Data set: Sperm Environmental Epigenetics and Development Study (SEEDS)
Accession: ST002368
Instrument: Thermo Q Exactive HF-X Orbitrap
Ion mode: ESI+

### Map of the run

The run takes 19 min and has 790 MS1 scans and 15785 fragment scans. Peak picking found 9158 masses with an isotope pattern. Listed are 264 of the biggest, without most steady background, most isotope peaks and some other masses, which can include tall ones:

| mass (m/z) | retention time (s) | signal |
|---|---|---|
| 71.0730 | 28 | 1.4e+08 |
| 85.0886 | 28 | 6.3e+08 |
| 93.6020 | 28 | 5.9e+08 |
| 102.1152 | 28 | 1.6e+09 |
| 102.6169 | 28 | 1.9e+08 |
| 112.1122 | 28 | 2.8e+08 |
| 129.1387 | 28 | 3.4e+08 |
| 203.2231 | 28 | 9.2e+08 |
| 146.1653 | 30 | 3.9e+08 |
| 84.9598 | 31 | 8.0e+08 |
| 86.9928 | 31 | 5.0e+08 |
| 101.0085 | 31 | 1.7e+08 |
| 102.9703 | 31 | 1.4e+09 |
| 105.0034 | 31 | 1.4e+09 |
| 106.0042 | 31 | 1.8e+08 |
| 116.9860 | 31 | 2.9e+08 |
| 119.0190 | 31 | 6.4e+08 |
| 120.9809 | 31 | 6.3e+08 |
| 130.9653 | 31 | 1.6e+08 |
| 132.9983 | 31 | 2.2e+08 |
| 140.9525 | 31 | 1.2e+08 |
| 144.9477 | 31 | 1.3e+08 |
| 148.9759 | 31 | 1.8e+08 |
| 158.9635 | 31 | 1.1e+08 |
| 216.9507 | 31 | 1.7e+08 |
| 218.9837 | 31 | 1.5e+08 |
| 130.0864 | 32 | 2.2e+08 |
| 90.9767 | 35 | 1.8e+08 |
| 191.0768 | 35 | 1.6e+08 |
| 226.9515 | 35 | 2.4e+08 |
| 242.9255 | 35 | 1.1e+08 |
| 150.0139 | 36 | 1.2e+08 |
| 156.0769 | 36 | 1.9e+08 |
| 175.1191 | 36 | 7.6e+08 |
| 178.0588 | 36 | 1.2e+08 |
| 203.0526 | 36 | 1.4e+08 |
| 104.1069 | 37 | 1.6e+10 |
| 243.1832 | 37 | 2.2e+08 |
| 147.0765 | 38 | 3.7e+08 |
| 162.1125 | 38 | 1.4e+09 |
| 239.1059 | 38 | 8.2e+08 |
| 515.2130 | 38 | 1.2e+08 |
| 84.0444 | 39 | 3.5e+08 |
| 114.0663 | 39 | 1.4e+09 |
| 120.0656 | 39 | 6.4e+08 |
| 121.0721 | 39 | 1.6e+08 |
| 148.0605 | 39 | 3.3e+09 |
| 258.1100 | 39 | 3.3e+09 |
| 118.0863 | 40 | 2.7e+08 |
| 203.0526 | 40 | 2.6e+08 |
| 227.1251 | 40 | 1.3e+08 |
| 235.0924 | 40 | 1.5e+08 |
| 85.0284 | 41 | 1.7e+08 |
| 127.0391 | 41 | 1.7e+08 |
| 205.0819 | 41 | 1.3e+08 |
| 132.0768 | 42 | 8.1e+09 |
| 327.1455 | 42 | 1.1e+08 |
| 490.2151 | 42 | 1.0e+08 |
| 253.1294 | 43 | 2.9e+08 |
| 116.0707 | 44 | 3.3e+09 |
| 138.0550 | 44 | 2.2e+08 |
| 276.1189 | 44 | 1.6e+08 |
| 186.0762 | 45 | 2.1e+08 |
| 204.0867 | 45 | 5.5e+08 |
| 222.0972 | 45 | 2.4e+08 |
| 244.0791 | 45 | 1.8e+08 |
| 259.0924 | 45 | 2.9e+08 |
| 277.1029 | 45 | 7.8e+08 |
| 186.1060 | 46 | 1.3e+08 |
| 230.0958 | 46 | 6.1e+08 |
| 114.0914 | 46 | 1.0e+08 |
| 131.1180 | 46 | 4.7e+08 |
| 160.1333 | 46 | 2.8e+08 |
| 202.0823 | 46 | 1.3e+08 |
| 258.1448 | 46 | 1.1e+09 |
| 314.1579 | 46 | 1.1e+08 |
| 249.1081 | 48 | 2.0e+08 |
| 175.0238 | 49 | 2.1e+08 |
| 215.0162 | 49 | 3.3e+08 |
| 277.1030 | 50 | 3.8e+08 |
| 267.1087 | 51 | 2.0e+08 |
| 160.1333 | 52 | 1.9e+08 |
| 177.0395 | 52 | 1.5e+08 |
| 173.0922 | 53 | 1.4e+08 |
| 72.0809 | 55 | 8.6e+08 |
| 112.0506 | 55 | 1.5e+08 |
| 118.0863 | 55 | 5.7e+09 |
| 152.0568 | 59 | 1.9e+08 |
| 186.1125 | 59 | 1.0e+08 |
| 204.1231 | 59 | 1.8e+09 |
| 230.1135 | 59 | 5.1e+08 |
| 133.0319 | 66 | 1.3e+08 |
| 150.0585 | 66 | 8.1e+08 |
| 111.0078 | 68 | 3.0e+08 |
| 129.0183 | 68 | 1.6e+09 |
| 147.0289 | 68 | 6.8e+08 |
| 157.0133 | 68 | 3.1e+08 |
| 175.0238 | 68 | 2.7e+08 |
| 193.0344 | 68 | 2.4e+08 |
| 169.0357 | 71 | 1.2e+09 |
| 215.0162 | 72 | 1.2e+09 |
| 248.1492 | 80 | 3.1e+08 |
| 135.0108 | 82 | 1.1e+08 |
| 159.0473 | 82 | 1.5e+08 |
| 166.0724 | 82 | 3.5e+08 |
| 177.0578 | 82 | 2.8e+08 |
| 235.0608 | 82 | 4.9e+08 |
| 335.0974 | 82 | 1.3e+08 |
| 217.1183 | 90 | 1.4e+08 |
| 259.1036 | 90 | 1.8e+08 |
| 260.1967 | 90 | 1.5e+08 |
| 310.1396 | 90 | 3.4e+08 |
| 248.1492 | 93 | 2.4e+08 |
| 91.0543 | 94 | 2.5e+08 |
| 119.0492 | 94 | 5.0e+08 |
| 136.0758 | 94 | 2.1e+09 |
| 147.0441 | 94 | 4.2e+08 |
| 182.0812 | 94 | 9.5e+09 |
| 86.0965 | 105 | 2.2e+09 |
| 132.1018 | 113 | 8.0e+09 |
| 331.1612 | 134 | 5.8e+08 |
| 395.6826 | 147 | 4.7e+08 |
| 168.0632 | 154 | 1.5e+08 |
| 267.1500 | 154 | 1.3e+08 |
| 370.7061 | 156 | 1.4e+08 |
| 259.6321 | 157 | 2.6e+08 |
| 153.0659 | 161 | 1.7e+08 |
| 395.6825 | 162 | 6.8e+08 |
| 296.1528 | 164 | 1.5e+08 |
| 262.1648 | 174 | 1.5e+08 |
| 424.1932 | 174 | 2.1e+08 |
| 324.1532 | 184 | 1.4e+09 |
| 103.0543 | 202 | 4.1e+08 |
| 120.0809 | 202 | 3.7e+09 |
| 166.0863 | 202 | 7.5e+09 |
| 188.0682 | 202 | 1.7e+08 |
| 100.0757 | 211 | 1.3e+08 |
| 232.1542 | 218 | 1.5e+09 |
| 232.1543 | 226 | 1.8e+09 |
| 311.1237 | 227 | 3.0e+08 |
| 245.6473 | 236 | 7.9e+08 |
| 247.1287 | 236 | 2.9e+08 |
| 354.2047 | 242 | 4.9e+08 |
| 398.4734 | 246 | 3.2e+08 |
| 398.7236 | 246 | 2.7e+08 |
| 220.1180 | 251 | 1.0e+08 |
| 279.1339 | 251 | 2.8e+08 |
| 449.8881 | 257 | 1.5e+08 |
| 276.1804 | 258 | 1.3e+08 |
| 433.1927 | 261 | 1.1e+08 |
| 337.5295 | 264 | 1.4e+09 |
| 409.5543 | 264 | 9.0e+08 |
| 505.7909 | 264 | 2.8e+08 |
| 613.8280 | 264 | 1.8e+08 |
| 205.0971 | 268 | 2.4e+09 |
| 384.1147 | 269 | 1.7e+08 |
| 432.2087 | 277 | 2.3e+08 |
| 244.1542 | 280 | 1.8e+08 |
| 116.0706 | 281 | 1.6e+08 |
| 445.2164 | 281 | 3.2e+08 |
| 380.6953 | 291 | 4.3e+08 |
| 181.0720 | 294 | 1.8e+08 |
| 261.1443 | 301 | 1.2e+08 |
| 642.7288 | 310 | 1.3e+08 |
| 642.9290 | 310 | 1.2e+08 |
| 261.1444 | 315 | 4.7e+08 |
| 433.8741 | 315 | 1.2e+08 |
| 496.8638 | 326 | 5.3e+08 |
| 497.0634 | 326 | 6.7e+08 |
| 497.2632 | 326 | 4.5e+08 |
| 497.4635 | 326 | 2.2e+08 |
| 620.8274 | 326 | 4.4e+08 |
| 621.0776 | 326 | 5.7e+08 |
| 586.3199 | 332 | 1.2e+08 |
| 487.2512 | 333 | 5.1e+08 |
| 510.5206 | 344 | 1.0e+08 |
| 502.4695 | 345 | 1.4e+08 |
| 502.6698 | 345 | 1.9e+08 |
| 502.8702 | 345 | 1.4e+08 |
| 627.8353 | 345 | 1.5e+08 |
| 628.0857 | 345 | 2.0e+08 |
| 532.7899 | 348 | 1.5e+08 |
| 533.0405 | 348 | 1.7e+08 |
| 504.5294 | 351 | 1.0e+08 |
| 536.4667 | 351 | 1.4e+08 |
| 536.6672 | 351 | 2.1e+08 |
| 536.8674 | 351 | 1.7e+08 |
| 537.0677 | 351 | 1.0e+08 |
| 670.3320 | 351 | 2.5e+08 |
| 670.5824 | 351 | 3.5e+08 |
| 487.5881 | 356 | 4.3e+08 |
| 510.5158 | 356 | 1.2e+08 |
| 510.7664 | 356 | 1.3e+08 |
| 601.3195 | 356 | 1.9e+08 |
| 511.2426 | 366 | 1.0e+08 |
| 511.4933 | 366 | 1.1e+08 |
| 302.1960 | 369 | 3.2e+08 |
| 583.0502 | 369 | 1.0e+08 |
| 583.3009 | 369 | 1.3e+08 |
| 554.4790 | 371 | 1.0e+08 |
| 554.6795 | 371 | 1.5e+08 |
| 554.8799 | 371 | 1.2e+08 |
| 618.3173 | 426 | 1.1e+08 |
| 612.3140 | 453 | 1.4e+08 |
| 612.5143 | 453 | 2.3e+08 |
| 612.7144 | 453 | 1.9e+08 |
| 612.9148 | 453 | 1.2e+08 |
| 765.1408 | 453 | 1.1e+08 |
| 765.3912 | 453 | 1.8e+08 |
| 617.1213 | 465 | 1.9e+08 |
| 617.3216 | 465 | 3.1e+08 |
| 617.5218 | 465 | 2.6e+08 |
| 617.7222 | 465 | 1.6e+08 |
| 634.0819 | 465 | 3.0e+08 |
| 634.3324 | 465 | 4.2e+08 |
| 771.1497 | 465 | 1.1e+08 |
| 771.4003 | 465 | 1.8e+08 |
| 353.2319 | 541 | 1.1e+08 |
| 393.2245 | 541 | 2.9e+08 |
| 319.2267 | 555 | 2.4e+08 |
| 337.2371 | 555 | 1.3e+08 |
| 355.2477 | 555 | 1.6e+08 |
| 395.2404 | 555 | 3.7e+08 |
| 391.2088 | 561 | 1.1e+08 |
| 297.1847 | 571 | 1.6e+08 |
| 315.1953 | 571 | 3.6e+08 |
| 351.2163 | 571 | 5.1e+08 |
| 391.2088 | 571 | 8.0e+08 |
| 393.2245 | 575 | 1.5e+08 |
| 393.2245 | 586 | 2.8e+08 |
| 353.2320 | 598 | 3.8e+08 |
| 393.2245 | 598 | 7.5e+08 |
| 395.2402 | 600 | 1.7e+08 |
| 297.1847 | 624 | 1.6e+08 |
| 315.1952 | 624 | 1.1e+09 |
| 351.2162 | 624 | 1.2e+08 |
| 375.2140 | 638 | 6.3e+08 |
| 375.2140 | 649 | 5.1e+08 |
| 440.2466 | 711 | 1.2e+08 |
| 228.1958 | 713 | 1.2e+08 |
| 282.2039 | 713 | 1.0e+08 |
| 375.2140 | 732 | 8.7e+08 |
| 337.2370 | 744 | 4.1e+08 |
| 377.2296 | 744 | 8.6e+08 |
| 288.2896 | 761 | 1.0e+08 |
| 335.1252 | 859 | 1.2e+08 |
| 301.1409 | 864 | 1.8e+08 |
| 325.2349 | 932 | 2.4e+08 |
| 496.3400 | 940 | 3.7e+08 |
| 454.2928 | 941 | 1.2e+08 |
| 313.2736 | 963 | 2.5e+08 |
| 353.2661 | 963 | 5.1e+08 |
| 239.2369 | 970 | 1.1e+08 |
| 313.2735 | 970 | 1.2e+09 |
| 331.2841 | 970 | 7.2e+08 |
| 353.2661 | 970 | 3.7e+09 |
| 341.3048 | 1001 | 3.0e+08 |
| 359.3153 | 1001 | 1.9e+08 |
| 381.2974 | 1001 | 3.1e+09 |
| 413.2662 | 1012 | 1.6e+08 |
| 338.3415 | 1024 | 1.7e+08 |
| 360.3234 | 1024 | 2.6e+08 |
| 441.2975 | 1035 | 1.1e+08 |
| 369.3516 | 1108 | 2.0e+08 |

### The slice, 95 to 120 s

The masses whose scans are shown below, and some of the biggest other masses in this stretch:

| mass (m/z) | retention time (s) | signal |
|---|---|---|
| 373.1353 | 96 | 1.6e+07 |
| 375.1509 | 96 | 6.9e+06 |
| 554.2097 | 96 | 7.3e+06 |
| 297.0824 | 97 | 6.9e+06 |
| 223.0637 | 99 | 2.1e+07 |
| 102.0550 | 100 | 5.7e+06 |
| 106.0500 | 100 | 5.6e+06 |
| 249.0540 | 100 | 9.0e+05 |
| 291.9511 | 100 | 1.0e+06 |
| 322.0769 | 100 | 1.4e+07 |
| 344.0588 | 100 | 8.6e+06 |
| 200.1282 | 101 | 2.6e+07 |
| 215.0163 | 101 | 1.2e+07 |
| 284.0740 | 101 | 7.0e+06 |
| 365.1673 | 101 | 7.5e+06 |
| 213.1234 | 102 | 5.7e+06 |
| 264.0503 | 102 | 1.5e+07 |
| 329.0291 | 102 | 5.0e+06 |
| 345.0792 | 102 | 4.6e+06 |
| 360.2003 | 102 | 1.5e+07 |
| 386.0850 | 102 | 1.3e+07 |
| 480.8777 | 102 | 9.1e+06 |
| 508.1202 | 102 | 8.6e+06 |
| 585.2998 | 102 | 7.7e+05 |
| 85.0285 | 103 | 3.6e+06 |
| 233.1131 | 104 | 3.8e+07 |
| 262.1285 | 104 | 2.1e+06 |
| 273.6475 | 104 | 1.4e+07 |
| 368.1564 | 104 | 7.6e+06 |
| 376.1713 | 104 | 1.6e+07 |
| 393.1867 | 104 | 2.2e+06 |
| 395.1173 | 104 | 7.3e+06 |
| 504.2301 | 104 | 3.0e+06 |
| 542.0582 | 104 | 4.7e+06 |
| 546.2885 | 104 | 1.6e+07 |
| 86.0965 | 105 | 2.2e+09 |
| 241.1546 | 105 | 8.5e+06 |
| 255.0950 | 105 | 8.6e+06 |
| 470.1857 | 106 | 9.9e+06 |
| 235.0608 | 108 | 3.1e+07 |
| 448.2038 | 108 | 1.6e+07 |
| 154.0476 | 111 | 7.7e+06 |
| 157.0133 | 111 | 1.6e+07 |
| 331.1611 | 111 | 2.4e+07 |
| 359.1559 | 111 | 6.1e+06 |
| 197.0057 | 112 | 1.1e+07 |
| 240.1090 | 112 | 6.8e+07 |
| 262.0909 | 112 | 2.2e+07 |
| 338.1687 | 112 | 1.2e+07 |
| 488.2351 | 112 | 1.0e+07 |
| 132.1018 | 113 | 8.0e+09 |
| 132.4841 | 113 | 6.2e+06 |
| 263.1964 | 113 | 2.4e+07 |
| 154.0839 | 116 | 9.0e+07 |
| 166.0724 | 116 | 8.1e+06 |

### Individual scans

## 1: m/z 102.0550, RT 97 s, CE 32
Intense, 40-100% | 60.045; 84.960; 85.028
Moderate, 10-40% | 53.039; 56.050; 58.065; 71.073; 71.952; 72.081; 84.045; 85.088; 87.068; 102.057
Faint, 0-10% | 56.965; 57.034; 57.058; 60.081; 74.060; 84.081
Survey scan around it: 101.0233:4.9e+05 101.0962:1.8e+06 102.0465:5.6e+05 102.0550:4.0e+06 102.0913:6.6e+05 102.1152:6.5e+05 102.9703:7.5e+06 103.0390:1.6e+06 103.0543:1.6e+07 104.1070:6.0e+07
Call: Ion formula C4H8NO2+; adduct and structure open. Confidence 1.00.
Peak assignments:
- 85.028 C4H5O2+ loss of NH3
- 84.045 C4H6NO+ loss of H2O
- 74.060 C3H8NO+ loss of CO
- 60.045 C2H6NO+ loss of C2H2O
- 58.065 C3H8N+ loss of CO2
- 57.034 C3H5O+ loss of CH3NO
- 56.050 C3H6N+ loss of CH2O2

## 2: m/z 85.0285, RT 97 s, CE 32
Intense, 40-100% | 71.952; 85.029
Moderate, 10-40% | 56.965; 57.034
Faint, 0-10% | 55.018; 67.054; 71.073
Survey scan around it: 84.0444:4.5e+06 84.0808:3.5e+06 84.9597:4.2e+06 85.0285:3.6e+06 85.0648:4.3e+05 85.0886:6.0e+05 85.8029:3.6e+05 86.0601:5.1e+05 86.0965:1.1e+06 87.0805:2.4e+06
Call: Ion formula probably C4H5O2+. This ion alone may not settle the call. The spectrum may be mixed.

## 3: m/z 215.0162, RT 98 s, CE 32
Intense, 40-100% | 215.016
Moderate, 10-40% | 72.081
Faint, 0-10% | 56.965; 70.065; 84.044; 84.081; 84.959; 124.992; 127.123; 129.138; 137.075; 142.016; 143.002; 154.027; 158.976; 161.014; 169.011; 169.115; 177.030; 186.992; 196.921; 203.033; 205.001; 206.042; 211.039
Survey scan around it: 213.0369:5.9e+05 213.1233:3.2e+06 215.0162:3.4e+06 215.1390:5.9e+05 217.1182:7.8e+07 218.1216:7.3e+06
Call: Reads as inorganic or metal-containing ion. This scan alone may not settle the call. Confidence 0.78.

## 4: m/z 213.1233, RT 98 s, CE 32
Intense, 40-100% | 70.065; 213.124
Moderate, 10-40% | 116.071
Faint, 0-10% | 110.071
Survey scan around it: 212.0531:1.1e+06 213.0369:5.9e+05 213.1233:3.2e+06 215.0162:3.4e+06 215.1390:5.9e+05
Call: Likely Pro-Pro, O=C(O)C1CCCN1C(=O)C1CCCN1 or a close isomer (C10H16N2O3, [M+H]+). Confidence 0.73. Class: Carboxylic acids and derivatives.
Peak assignments:
- 213.124 C10H17N2O3+ precursor
- 116.071 C5H10NO2+ loss of C5H7NO
- 70.065 C4H8N+ loss of C6H9NO3

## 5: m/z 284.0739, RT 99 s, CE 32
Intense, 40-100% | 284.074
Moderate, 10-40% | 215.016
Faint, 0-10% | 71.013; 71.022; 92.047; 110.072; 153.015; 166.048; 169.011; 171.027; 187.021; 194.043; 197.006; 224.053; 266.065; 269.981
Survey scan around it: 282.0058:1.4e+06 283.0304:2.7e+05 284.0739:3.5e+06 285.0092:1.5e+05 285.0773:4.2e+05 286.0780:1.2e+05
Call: Ion C10H15NNaO7+, likely [M+Na]+ of C10H15NO7; structure open. Confidence 0.75.
Peak assignments:
- 284.074 C10H15NNaO7+ precursor
- 224.053 C8H11NNaO5+ loss of C2H4O2
- 215.016 C6H8NaO7+ loss of C4H7N
- 197.006 C6H6NaO6+ loss of C4H9NO
- 194.043 C7H9NNaO4+ loss of C3H6O3
- 187.021 C5H8NaO6+ loss of C5H7NO
- 171.027 C5H8NaO5+ loss of C5H7NO2
- 169.011 C5H6NaO5+ loss of C5H9NO2
- 166.048 C6H9NNaO3+ loss of C4H6O4
- 153.015 C5H6NaO4+ loss of C5H9NO3
- 92.047 C4H7NNa+ loss of C6H8O7
- 71.013 C3H3O2+

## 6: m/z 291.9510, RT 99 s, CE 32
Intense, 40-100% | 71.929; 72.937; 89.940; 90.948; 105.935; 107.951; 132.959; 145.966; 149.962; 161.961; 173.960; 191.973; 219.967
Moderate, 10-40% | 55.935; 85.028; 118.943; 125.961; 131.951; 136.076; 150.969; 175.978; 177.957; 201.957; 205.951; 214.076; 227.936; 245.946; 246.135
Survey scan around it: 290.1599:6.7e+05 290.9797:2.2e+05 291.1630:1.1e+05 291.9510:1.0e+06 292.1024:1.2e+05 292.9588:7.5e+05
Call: Reads as inorganic or metal-containing ion. Confidence 0.80.

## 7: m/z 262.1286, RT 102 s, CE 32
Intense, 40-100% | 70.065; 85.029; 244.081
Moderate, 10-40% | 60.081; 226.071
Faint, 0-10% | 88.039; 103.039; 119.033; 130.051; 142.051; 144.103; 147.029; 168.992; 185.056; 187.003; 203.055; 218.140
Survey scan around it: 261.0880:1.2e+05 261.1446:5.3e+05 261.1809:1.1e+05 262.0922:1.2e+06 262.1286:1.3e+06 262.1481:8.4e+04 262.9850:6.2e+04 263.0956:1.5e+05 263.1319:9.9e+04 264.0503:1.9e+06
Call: Fragments with one fitting formula: 147.029 C5H7O5+, 144.103 C7H14NO2+, 103.039 C4H7O3+, 88.039 C3H6NO2+, 85.029 C4H5O2+, 70.065 C4H8N+, 60.081 C3H10N+. No formula scored well. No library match. The spectrum may be mixed.

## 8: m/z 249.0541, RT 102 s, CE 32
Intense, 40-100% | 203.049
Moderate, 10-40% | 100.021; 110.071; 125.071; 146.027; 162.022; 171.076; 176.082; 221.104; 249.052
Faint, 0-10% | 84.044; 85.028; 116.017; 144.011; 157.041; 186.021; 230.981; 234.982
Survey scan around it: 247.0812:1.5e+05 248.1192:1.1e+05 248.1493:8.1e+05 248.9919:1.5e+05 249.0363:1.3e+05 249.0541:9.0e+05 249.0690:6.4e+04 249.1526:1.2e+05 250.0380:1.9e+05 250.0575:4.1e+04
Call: Ion C8H13N2O5S+, likely [M+H]+ of C8H12N2O5S; structure open. Confidence 0.90. Class: Carboxylic acids and derivatives.
Peak assignments:
- 249.052 C8H13N2O5S+ precursor
- 203.049 C7H11N2O3S+ loss of CH2O2
- 171.076 C7H11N2O3+ loss of CH2O2S
- 162.022 C5H8NO3S+ loss of C3H5NO2
- 146.027 C5H8NO2S+ loss of C3H5NO3
- 144.011 C5H6NO2S+ loss of C3H7NO3
- 125.071 C6H9N2O+ loss of C2H4O4S
- 116.017 C4H6NOS+ loss of C4H7NO4
- 100.021 C4H6NS+ loss of C4H7NO5
- 85.028 C4H5O2+ loss of C4H8N2O3S
- 84.044 C4H6NO+ loss of C4H7NO4S
Possible structures for C8H12N2O5S [M+H]+ (probability):
- 11% CC1(C(=O)O)NC(C(=O)NCC(=O)O)CS1 (in silico)
- 8% O=C(O)CNC(=O)C1CSCC(C(=O)O)N1 (in silico)
- 81% none of these

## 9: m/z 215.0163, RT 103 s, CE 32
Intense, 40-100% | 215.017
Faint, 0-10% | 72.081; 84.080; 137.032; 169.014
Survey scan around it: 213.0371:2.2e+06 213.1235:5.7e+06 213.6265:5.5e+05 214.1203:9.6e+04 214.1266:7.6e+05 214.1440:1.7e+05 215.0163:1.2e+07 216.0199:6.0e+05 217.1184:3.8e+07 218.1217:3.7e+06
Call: Comes out with scan 5, which has this ion among its fragments, so it may be a piece formed before the scan. From this scan alone: Reads as inorganic or metal-containing ion. This scan alone may not settle the call. Confidence 0.78.

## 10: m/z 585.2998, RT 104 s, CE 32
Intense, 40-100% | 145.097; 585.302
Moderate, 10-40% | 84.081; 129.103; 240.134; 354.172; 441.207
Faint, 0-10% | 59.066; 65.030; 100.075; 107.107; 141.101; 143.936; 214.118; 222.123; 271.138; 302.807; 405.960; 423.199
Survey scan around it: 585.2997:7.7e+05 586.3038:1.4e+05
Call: Fragments with one fitting formula: 145.097 C6H13N2O2+, 84.081 C5H10N+. No formula scored well. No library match.

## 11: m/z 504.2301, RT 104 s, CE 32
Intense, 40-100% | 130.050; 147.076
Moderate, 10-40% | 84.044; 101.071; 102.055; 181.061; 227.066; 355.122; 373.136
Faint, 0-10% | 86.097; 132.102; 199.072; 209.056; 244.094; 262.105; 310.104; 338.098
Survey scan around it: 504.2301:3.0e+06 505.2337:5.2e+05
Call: Ion C20H34N5O10+, likely [M+H]+ of C20H33N5O10; structure open. Confidence 0.89.
Peak assignments:
- 373.136 C14H21N4O8+ loss of C6H13NO2
- 310.104 C13H16N3O6+ loss of C7H18N2O4
- 227.066 C9H11N2O5+
- 209.056 C9H9N2O4+
- 199.072 C8H11N2O4+
- 181.061 C8H9N2O3+
- 147.076 C5H11N2O3+
- 132.102 C6H14NO2+
- 130.050 C5H8NO3+
- 102.055 C4H8NO2+
- 101.071 C4H9N2O+
- 86.097 C5H12N+
- 84.044 C4H6NO+

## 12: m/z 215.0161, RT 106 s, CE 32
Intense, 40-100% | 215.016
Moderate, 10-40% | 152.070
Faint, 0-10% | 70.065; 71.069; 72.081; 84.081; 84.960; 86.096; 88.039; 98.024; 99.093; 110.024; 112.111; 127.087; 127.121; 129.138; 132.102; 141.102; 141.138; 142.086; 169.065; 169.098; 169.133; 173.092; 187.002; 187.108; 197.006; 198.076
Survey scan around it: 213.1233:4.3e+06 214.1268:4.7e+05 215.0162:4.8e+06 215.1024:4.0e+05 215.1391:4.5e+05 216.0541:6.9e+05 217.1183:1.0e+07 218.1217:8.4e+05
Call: Appears at about the same time as scan 5, which has this ion among its fragments, so it may be a piece broken off in the ion source. From this scan alone: Reads as inorganic or metal-containing ion. This scan alone may not settle the call. Confidence 0.78.

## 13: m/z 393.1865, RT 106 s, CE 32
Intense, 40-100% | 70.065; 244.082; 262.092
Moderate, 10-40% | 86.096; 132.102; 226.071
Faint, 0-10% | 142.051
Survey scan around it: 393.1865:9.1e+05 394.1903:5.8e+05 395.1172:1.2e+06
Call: Fragments with one fitting formula: 132.102 C6H14NO2+, 86.096 C5H12N+, 70.065 C4H8N+. No formula scored well. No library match.

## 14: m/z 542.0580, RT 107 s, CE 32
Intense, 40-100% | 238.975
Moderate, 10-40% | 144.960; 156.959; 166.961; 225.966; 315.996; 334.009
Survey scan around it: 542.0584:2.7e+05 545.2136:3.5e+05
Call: Reads as inorganic or metal-containing ion. Confidence 0.80.

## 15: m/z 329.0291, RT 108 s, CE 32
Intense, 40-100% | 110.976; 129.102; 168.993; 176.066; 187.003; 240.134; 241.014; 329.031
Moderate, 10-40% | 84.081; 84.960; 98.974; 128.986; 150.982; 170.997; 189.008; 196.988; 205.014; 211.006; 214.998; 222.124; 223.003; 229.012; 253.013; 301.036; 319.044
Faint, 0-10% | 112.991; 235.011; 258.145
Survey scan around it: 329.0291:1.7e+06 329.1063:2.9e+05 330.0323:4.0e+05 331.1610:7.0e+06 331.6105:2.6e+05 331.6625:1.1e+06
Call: Probably not a sample metabolite as such: calcium adduct ion, CaC10H13N2O8+. Confidence 0.76.

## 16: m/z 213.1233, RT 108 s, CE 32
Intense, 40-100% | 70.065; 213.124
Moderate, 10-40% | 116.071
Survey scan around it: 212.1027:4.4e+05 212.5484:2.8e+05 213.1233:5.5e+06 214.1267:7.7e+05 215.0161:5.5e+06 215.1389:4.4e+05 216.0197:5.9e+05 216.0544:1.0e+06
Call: Tentatively Pro-Pro, O=C(O)C1CCCN1C(=O)C1CCCN1 or a related isomer (C10H16N2O3, [M+H]+). Confidence 0.61. Class: Carboxylic acids and derivatives.
Peak assignments:
- 213.124 C10H17N2O3+ precursor
- 116.071 C5H10NO2+ loss of C5H7NO
- 70.065 C4H8N+ loss of C6H9NO3

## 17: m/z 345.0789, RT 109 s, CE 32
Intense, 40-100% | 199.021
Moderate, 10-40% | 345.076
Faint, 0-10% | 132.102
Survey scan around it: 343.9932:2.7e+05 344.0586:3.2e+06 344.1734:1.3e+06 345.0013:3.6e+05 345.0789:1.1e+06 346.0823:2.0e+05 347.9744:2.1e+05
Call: Probably not a sample metabolite as such: iron adduct ion, FeC17H21O4+. Confidence 0.76.

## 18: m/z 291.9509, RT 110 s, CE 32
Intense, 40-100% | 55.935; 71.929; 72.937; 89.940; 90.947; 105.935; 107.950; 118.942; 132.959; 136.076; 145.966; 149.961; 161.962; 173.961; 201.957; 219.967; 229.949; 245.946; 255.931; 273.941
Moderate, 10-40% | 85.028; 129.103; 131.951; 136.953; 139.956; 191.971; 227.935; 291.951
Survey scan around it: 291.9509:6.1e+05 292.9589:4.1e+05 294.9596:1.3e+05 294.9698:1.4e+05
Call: Reads as inorganic or metal-containing ion. Confidence 0.80.

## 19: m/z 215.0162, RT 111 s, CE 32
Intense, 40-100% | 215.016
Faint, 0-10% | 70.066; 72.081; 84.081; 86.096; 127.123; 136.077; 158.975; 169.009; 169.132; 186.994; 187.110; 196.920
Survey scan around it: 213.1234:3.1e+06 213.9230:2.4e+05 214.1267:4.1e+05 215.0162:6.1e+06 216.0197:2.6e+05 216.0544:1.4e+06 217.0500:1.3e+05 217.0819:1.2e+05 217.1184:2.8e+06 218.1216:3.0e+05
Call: Appears at about the same time as scan 5, whose fragments include this mass, so it may be a piece broken off in the ion source. From this scan alone: Reads as inorganic or metal-containing ion. This scan alone may not settle the call. Confidence 0.78.

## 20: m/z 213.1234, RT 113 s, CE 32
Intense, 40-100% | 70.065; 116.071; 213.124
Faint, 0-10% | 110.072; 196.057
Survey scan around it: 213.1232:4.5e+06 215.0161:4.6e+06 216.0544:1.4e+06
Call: Tentatively Pro-Pro, O=C(O)C1CCCN1C(=O)C1CCCN1 or a related isomer (C10H16N2O3, [M+H]+). Confidence 0.61. Class: Carboxylic acids and derivatives.
Peak assignments:
- 213.124 C10H17N2O3+ precursor
- 116.071 C5H10NO2+ loss of C5H7NO
- 70.065 C4H8N+ loss of C6H9NO3

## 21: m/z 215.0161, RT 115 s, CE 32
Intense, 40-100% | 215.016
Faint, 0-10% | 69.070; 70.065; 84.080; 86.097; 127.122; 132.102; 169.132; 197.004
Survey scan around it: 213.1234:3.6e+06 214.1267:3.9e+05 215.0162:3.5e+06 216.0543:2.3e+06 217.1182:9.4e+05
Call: This mass peaks at the same time as that of scan 5, whose fragments include this mass, so it may be a piece formed before the scan. Going by this scan only: Reads as inorganic or metal-containing ion. This scan alone may not settle the call. Confidence 0.78.

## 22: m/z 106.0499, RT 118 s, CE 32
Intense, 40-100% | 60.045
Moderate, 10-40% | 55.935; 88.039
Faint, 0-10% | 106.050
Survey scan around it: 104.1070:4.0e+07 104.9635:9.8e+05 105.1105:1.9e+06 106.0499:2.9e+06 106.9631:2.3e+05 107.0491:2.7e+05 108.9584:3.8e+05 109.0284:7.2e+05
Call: [M+H]+ of C3H7NO3, probably SERINE, NC(CO)C(=O)O. Confidence 0.86. Class: Carboxylic acids and derivatives.
Peak assignments:
- 106.050 C3H8NO3+ precursor
- 88.039 C3H6NO2+ loss of H2O
- 60.045 C2H6NO+ loss of CH2O2
Possible structures for C3H7NO3 [M+H]+ (probability):
- 86% SERINE, NC(CO)C(=O)O
- 14% none of these

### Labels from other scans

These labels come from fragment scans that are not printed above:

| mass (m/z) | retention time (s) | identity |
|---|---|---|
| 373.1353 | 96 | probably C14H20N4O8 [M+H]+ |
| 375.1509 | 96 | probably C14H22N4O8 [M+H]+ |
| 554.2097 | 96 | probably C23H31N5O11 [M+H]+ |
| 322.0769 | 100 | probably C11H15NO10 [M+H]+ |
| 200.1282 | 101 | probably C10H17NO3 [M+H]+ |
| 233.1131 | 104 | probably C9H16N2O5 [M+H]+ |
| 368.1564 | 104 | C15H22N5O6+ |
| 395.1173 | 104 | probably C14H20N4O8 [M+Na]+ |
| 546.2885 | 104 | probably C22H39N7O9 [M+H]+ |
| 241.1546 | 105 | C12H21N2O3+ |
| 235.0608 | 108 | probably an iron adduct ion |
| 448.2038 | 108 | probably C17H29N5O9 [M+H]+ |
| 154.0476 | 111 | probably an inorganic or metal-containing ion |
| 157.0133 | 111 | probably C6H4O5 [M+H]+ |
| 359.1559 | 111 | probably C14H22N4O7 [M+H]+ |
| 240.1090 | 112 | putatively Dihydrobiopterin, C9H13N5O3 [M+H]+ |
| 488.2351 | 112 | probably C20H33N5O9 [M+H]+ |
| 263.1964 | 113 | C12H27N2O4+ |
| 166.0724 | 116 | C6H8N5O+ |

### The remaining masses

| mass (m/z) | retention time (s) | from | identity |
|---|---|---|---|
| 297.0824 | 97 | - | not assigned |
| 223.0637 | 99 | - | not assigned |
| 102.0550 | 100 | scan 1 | C4H8NO2+ |
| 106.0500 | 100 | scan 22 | likely SERINE, C3H7NO3 [M+H]+ |
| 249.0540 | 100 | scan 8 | probably C8H12N2O5S [M+H]+ |
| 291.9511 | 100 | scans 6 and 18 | probably an inorganic or metal-containing ion |
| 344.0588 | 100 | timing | probably [M+Na]+ of the molecule that gives 322.0769 (C11H15NO10) |
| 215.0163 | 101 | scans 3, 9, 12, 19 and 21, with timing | probably an in-source fragment of the molecule that gives 284.0740 (C10H15NO7) |
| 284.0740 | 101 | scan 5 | probably C10H15NO7 [M+Na]+ |
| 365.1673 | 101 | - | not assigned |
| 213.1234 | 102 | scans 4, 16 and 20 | likely Pro-Pro or an isomer, C10H16N2O3 [M+H]+ |
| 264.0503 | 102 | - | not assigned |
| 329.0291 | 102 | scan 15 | probably a calcium adduct ion |
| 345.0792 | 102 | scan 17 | probably an iron adduct ion |
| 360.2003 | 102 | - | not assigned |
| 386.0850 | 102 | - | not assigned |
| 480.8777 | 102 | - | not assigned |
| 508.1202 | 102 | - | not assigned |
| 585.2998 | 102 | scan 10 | not assigned |
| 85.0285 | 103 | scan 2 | tentatively C4H5O2+ (the spectrum may be mixed) |
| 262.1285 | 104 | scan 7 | not assigned |
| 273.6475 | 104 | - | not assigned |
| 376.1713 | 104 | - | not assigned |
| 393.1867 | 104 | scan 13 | not assigned |
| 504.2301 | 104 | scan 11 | probably C20H33N5O10 [M+H]+ |
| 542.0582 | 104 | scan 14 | probably an inorganic or metal-containing ion |
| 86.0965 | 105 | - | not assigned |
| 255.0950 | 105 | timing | probably [M+Na]+ of the molecule that gives 233.1131 (C9H16N2O5) |
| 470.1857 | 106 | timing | probably [M+Na]+ of the molecule that gives 448.2038 (C17H29N5O9) |
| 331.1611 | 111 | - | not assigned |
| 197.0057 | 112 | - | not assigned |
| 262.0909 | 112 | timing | probably [M+Na]+ of the molecule that gives 240.1090 (putatively Dihydrobiopterin) |
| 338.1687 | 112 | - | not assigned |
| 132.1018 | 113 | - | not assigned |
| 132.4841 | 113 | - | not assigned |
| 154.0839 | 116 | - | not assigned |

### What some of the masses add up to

- At 100 s, 2 masses probably come from one molecule, C11H15NO10: 322.0769 [M+H]+ and 344.0588 [M+Na]+.
- At 101 s, 2 masses probably come from one molecule, C10H15NO7: 284.0740 [M+Na]+ and 215.0163 fragment.
- At 104 s, 2 masses probably come from one molecule, C9H16N2O5: 233.1131 [M+H]+ and 255.0950 [M+Na]+.
- At 108 s, 2 masses probably come from one molecule, C17H29N5O9: 448.2038 [M+H]+ and 470.1857 [M+Na]+.
- At 112 s, 2 masses probably come from one molecule, putatively Dihydrobiopterin (C9H13N5O3): 240.1090 [M+H]+ and 262.0909 [M+Na]+.